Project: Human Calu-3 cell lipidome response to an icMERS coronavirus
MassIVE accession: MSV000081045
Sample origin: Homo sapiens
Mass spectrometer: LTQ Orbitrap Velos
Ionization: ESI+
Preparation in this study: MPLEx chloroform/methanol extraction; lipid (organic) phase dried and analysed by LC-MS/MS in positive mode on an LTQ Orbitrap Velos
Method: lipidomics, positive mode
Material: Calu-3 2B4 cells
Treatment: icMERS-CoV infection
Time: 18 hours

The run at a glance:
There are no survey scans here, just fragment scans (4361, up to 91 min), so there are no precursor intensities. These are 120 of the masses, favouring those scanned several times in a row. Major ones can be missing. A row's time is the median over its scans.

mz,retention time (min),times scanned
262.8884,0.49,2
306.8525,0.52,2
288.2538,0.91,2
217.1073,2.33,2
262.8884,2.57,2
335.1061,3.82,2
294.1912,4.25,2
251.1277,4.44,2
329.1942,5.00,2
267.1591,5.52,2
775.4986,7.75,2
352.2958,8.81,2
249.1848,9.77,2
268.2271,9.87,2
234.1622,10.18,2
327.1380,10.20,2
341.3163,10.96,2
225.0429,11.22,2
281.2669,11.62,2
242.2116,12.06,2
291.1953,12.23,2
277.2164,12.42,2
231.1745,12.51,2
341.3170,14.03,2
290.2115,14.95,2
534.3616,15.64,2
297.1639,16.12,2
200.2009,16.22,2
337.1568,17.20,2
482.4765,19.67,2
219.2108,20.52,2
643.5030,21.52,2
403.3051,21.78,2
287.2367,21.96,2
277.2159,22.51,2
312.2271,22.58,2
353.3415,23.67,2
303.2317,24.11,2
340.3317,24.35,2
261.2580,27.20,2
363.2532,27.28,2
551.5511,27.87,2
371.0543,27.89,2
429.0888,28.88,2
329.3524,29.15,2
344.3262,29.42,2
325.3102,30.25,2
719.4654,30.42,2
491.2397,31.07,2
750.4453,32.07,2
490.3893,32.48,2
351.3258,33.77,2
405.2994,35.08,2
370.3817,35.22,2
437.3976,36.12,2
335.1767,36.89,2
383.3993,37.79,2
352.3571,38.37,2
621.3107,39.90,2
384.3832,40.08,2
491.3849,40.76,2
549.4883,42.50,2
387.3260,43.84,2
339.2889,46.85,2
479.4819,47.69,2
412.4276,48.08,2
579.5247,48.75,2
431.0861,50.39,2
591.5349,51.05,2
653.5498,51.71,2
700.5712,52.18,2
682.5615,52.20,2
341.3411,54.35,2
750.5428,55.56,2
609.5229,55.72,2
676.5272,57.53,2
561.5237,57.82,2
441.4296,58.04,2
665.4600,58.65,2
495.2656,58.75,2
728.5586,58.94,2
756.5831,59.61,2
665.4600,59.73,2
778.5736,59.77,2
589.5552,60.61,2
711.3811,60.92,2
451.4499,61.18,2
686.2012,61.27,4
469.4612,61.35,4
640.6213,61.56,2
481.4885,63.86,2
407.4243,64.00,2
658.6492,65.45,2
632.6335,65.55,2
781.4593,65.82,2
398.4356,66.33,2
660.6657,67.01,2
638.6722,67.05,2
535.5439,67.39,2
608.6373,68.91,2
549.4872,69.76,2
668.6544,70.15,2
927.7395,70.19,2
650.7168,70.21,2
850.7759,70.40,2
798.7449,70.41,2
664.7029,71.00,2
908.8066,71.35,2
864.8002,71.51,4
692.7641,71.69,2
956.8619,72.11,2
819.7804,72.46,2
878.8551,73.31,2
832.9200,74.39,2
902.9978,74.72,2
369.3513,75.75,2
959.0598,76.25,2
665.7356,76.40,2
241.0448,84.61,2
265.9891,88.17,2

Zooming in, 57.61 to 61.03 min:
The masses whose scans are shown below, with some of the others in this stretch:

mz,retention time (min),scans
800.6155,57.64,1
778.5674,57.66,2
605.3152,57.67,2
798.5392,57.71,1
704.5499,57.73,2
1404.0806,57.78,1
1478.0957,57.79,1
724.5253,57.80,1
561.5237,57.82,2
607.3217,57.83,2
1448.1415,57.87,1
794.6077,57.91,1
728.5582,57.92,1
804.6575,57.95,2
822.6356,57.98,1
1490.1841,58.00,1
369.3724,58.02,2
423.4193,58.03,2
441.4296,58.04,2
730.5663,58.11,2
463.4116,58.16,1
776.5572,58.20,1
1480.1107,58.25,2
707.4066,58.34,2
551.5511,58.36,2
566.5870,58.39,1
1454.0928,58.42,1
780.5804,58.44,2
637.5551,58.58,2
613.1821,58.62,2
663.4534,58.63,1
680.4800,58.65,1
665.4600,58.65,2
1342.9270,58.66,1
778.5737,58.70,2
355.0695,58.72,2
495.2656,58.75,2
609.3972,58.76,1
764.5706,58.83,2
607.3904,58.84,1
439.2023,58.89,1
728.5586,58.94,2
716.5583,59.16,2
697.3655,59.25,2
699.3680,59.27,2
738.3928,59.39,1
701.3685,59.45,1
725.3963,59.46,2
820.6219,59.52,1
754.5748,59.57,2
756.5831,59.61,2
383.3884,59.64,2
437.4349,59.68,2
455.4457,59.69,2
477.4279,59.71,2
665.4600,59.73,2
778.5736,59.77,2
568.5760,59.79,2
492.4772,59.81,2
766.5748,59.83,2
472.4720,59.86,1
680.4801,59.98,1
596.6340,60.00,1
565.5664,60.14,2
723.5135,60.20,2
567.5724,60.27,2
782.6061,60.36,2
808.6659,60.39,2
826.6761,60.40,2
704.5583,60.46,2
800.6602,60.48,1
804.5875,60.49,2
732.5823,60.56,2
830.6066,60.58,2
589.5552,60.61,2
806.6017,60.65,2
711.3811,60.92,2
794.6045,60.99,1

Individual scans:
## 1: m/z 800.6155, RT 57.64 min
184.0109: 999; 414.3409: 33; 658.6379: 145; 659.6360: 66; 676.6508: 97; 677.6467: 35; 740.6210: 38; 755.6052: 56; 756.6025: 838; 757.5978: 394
Ion formula probably C45H87NO8P+. This scan alone may not settle the call.
Peaks: 659.6360: C44H83O3+

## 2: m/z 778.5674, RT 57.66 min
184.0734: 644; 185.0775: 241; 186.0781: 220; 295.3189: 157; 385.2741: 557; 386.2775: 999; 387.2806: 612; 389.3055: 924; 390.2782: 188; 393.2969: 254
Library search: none. No formula scored well.

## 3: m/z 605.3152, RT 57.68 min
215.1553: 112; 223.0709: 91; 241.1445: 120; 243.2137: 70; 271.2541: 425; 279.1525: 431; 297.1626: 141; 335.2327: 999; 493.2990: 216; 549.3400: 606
Composition C33H51O6P2+; not identified further. This scan alone may not settle the call.

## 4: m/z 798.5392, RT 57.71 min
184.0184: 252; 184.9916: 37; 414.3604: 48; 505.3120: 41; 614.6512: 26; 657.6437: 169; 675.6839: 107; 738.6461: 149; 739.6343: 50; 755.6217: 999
Ion formula probably C45H78NNaO7P+. This scan alone may not settle the call. Some main peaks are unassigned, so the spectrum may be mixed.

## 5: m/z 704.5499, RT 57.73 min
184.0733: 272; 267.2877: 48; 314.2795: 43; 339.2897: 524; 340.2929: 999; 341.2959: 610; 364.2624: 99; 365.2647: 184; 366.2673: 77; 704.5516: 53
Composition C39H77NO7P+; not identified further. Class: Glycerophospholipids. The selected precursor is its M+2 isotope peak.

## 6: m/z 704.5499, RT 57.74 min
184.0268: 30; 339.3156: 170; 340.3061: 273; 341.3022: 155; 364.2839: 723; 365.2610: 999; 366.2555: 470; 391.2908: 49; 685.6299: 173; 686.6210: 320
Ion formula probably C39H77NO7P+. The selected precursor is its M+2 isotope peak.

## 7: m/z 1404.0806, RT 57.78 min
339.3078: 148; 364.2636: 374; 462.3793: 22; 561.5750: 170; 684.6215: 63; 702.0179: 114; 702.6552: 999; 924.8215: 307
Composition C78H153N2O14P2+; not identified further. This ion alone may not settle the call. Some main peaks are unassigned, so the spectrum may be mixed.

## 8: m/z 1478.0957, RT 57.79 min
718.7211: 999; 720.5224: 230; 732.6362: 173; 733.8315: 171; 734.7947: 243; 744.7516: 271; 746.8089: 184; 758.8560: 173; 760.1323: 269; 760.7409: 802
Ion formula probably C82H156N2NaO14P2+. This ion alone may not settle the call. Some main peaks are unassigned, so the spectrum may be mixed.

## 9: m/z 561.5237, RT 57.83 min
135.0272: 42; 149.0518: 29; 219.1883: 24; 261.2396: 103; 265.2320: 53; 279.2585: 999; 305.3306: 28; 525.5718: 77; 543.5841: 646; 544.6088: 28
Ion formula probably C37H69O3+. This scan alone may not settle the call. Some main peaks are unassigned, so the spectrum may be mixed.

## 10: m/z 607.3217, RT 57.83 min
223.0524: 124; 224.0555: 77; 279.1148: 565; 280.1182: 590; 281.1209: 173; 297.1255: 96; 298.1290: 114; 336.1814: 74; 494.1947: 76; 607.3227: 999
Ion formula probably C33H51O6P2+. The selected precursor is its M+2 isotope peak.

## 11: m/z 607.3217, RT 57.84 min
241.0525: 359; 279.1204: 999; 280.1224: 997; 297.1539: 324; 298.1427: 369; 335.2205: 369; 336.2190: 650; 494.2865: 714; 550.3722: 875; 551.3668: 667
Ion formula probably C33H51O6P2+. The selected precursor is its M+2 isotope peak.

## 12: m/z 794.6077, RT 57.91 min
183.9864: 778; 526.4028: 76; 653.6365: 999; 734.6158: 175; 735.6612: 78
Ion formula probably C46H85NO7P+.

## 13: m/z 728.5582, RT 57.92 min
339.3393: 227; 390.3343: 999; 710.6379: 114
Ion formula probably C41H79NO7P+.

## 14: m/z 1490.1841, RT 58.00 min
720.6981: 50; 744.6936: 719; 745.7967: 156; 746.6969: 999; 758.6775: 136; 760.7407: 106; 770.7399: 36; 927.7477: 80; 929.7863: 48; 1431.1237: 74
Ion formula probably C82H168N2NaO14P2+. This ion alone may not settle the call. Some main peaks are unassigned, so the spectrum may be mixed.

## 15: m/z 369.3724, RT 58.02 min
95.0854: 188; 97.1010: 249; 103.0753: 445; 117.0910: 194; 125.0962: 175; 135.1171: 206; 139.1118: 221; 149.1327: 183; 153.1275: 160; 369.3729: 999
Ion formula probably C24H49O2+. Class: Fatty Acyls.
Peaks: 95.0854: C7H11+; 97.1010: C7H13+; 103.0753: C5H11O2+; 117.0910: C6H13O2+; 125.0962: C8H13O+; 135.1171: C10H15+; 139.1118: C9H15O+; 149.1327: C11H17+; 153.1275: C10H17O+; 369.3729: C24H49O2+ precursor

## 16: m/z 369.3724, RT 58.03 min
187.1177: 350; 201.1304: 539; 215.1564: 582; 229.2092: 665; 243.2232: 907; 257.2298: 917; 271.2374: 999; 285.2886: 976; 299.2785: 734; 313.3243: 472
Ion formula probably C24H49O2+. Some main peaks are unassigned, so the spectrum may be mixed.

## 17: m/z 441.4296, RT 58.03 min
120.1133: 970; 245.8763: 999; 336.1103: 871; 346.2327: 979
Ion formula probably C28H57O3+. This ion alone may not settle the call.

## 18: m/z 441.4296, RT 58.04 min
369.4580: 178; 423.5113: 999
Ion formula probably C28H57O3+. This ion alone may not settle the call. Some main peaks are unassigned, so the spectrum may be mixed.

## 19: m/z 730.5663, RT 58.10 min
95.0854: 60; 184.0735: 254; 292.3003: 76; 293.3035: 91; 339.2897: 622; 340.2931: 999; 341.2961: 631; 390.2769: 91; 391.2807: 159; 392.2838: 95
Ion formula probably C37H80NO12+. This spectrum alone may not be enough to confirm it. Some main peaks are unassigned, so the spectrum may be mixed.

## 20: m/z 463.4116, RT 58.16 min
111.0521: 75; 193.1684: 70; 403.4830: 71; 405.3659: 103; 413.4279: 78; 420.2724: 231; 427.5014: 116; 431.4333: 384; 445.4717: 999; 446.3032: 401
Ion formula probably C28H56NaO3+. This ion alone may not settle the call.

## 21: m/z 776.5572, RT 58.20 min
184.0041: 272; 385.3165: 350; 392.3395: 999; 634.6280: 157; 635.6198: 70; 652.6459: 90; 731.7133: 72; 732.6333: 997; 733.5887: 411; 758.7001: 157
Ion formula probably C45H79NO7P+. This scan alone may not settle the call.

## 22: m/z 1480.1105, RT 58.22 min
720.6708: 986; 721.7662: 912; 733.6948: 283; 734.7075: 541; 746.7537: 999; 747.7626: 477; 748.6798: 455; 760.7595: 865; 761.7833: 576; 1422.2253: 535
Ion formula probably C84H157N2O14P2+. This ion alone may not settle the call. Some main peaks are unassigned, so the spectrum may be mixed.

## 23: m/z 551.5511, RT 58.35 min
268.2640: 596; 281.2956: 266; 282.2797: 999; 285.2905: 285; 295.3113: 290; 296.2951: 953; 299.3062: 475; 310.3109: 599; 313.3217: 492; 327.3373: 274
Tentatively N-[2-(hexadecanoylamino)ethyl]heptadecanamide, CCCCCCCCCCCCCCCCC(=O)NCCNC(=O)CCCCCCCCCCCCCCC or a related isomer (C35H70N2O2, [M+H]+). Class: Fatty Acyls.
Peaks: 268.2640: C17H34NO+; 281.2956: C18H37N2+; 282.2797: C18H36NO+; 285.2905: C17H37N2O+; 295.3113: C19H39N2+; 296.2951: C19H38NO+; 299.3062: C18H39N2O+; 310.3109: C20H40NO+; 313.3217: C19H41N2O+; 327.3373: C20H43N2O+

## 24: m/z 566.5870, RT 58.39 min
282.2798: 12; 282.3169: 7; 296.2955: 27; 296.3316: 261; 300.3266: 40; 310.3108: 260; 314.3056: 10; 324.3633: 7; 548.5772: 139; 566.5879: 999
C37H76NO2+; most likely C37H75NO2 as [M+H]+. No structure assigned.
Peaks: 282.2798: C18H36NO+; 296.2955: C19H38NO+; 296.3316: C20H42N+; 300.3266: C19H42NO+; 310.3108: C20H40NO+; 548.5772: C37H74NO+ (H2O lost); 566.5879: C37H76NO2+ precursor

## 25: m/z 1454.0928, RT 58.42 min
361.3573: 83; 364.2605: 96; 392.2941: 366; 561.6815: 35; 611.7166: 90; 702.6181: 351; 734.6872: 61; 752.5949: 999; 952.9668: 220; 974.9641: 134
Ion formula probably C80H156N2NaO14P2+. This ion alone may not settle the call. Some main peaks are unassigned, so the spectrum may be mixed.

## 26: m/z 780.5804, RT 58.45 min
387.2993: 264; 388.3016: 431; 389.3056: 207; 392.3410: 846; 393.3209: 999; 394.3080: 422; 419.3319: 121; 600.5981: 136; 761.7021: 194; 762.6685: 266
Ion formula probably C45H81NO7P+. The selected precursor is its M+2 isotope peak.

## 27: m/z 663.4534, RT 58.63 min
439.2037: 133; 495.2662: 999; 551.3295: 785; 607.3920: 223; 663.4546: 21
[M+H]+ of C42H63O4P; probably Tris(2,4-di-tert-butylphenyl)phosphate, CC(C)(C)c1ccc(OP(=O)(Oc2ccc(C(C)(C)C)cc2C(C)(C)C)Oc2ccc(C(C)(C)C)cc2C(C)(C)C)c(C(C)(C)C)c1 or a near isomer. Class: Organic phosphoric acids and derivatives.
Peaks: 439.2037: C26H32O4P+; 495.2662: C30H40O4P+; 551.3295: C34H48O4P+; 607.3920: C38H56O4P+ (C4H8 lost); 663.4546: C42H64O4P+ precursor
Possible structures for C42H63O4P [M+H]+ (probability): Tris(2,4-di-tert-butylphenyl)phosphate, CC(C)(C)c1ccc(OP(=O)(Oc2ccc(C(C)(C)C)cc2C(C)(C)C)Oc2ccc(C(C)(C)C)cc2C(C)(C)C)c(C(C)(C)C)c1 (40%); tris(3,5-ditert-butylphenyl) phosphate, CC(C)(C)c1cc(OP(=O)(Oc2cc(C(C)(C)C)cc(C(C)(C)C)c2)Oc2cc(C(C)(C)C)cc(C(C)(C)C)c2)cc(C(C)(C)C)c1 (4%); other (56%)

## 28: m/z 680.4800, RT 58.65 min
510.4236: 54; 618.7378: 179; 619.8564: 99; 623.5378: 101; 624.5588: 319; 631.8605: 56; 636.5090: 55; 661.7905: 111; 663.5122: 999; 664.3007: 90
Composition C42H67NO4P+; not identified further. This ion alone may not settle the call. Some main peaks are unassigned, so the spectrum may be mixed.

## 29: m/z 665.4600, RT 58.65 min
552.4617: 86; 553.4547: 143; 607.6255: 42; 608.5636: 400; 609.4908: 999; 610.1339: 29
Ion formula probably C42H64O4P+. The selected precursor is its M+2 isotope peak.

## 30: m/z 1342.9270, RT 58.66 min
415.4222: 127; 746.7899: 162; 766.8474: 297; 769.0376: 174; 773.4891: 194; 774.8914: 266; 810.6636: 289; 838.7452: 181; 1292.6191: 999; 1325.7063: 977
Composition C84H130NO8P2+; not identified further. This ion alone may not settle the call. Some main peaks are unassigned, so the spectrum may be mixed.

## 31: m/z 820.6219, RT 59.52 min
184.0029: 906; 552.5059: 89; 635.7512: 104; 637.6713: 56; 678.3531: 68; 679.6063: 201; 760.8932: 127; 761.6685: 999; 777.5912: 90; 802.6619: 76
Ion formula probably C48H87NO7P+. Some main peaks are unassigned, so the spectrum may be mixed.

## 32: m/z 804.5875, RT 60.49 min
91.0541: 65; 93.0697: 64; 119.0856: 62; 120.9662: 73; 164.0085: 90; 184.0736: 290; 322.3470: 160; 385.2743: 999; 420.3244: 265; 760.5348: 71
Lipid PE O-42:7 (C47H82NO7P, [M+H]+), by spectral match. (ether phosphatidylethanolamine).
Peaks: 91.0541: C7H7+; 93.0697: C7H9+; 119.0856: C9H11+; 184.0736: C5H15NO4P+; 322.3470: C22H44N+; 385.2743: C25H37O3+; 420.3244: C22H47NO4P+

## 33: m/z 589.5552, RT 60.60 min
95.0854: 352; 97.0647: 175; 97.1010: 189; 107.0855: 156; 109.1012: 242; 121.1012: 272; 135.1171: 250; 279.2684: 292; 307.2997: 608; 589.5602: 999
Composition C39H73O3+; not identified further.
Peaks: 95.0854: C7H11+; 97.0647: C6H9O+; 97.1010: C7H13+; 107.0855: C8H11+; 109.1012: C8H13+; 121.1012: C9H13+; 135.1171: C10H15+; 279.2684: C19H35O+; 307.2997: C21H39O+; 589.5602: C39H73O3+ precursor

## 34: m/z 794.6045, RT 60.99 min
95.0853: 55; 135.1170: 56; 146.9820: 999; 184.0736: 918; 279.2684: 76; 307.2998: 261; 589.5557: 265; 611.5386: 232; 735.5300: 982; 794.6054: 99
Composition C44H86NNaO7P+; not identified further. Class: Glycerophospholipids.
Peaks: 95.0853: C7H11+; 135.1170: C10H15+; 146.9820: C2H5NaO4P+; 279.2684: C19H35O+; 307.2998: C21H39O+; 735.5300: C41H77NaO7P+ (C3H9N lost); 794.6054: C44H86NNaO7P+ precursor

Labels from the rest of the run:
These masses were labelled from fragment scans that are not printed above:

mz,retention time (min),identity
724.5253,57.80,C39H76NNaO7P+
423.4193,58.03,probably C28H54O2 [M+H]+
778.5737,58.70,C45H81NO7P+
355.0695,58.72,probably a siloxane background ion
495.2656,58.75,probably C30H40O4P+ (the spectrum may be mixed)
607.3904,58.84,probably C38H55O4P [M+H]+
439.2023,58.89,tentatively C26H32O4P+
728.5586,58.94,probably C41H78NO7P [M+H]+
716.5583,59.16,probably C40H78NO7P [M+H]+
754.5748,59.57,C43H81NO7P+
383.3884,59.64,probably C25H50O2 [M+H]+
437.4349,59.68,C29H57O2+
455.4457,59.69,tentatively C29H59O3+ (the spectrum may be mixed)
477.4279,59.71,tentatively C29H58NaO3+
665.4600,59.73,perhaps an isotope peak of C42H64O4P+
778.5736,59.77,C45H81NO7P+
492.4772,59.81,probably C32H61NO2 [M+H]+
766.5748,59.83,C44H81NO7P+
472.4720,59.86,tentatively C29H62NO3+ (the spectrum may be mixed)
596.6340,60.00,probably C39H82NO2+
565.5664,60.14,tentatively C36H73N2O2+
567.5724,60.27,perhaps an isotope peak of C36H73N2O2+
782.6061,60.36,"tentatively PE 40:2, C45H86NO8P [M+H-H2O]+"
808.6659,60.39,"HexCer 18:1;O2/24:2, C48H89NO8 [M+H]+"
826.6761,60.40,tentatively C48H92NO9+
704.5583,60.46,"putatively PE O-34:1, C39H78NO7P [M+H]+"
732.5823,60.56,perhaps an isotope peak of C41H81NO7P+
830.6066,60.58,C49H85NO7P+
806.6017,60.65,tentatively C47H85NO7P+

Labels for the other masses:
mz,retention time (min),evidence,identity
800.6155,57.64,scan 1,tentatively C45H87NO8P+
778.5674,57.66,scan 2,not assigned
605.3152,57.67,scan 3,probably C33H51O6P2+
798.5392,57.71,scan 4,tentatively C45H78NNaO7P+ (the spectrum may be mixed)
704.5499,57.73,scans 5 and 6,perhaps an isotope peak of C39H77NO7P+
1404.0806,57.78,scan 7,probably C78H153N2O14P2+ (the spectrum may be mixed)
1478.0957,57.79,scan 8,tentatively C82H156N2NaO14P2+ (the spectrum may be mixed)
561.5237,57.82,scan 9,tentatively C37H69O3+ (the spectrum may be mixed)
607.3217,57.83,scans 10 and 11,perhaps an isotope peak of C33H51O6P2+
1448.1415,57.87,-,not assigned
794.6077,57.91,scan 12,tentatively C46H85NO7P+
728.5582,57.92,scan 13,tentatively C41H79NO7P+
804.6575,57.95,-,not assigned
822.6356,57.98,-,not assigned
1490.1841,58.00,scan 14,tentatively C82H168N2NaO14P2+ (the spectrum may be mixed)
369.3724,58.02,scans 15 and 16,tentatively C24H49O2+
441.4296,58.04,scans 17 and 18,tentatively C28H57O3+
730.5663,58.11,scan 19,tentatively C37H80NO12+ (the spectrum may be mixed)
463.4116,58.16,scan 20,tentatively C28H56NaO3+
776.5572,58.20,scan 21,tentatively C45H79NO7P+
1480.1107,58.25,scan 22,tentatively C84H157N2O14P2+ (the spectrum may be mixed)
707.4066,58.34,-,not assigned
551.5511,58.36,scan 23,"tentatively N-[2-(hexadecanoylamino)ethyl]heptadecanamide or an isomer, C35H70N2O2 [M+H]+, usually a lab contaminant"
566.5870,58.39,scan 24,probably C37H75NO2 [M+H]+
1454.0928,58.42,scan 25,tentatively C80H156N2NaO14P2+ (the spectrum may be mixed)
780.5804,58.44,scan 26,perhaps an isotope peak of C45H81NO7P+
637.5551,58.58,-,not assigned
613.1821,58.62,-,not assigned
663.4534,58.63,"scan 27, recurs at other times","likely Tris(2,4-di-tert-butylphenyl)phosphate or an isomer, C42H63O4P [M+H]+, usually a lab contaminant (perhaps background, or a peak's tail)"
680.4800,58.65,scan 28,probably C42H67NO4P+ (the spectrum may be mixed)
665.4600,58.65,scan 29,perhaps an isotope peak of C42H64O4P+
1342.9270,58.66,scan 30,probably C84H130NO8P2+ (the spectrum may be mixed)
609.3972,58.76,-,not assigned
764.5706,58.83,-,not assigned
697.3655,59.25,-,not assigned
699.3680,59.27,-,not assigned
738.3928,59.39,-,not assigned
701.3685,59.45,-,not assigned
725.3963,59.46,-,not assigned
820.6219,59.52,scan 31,tentatively C48H87NO7P+ (the spectrum may be mixed)
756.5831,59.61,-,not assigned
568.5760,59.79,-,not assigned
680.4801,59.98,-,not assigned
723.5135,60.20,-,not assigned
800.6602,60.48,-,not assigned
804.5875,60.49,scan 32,"putatively PE O-42:7, C47H82NO7P [M+H]+"
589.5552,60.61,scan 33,C39H73O3+
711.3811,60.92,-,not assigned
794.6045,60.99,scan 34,C44H86NNaO7P+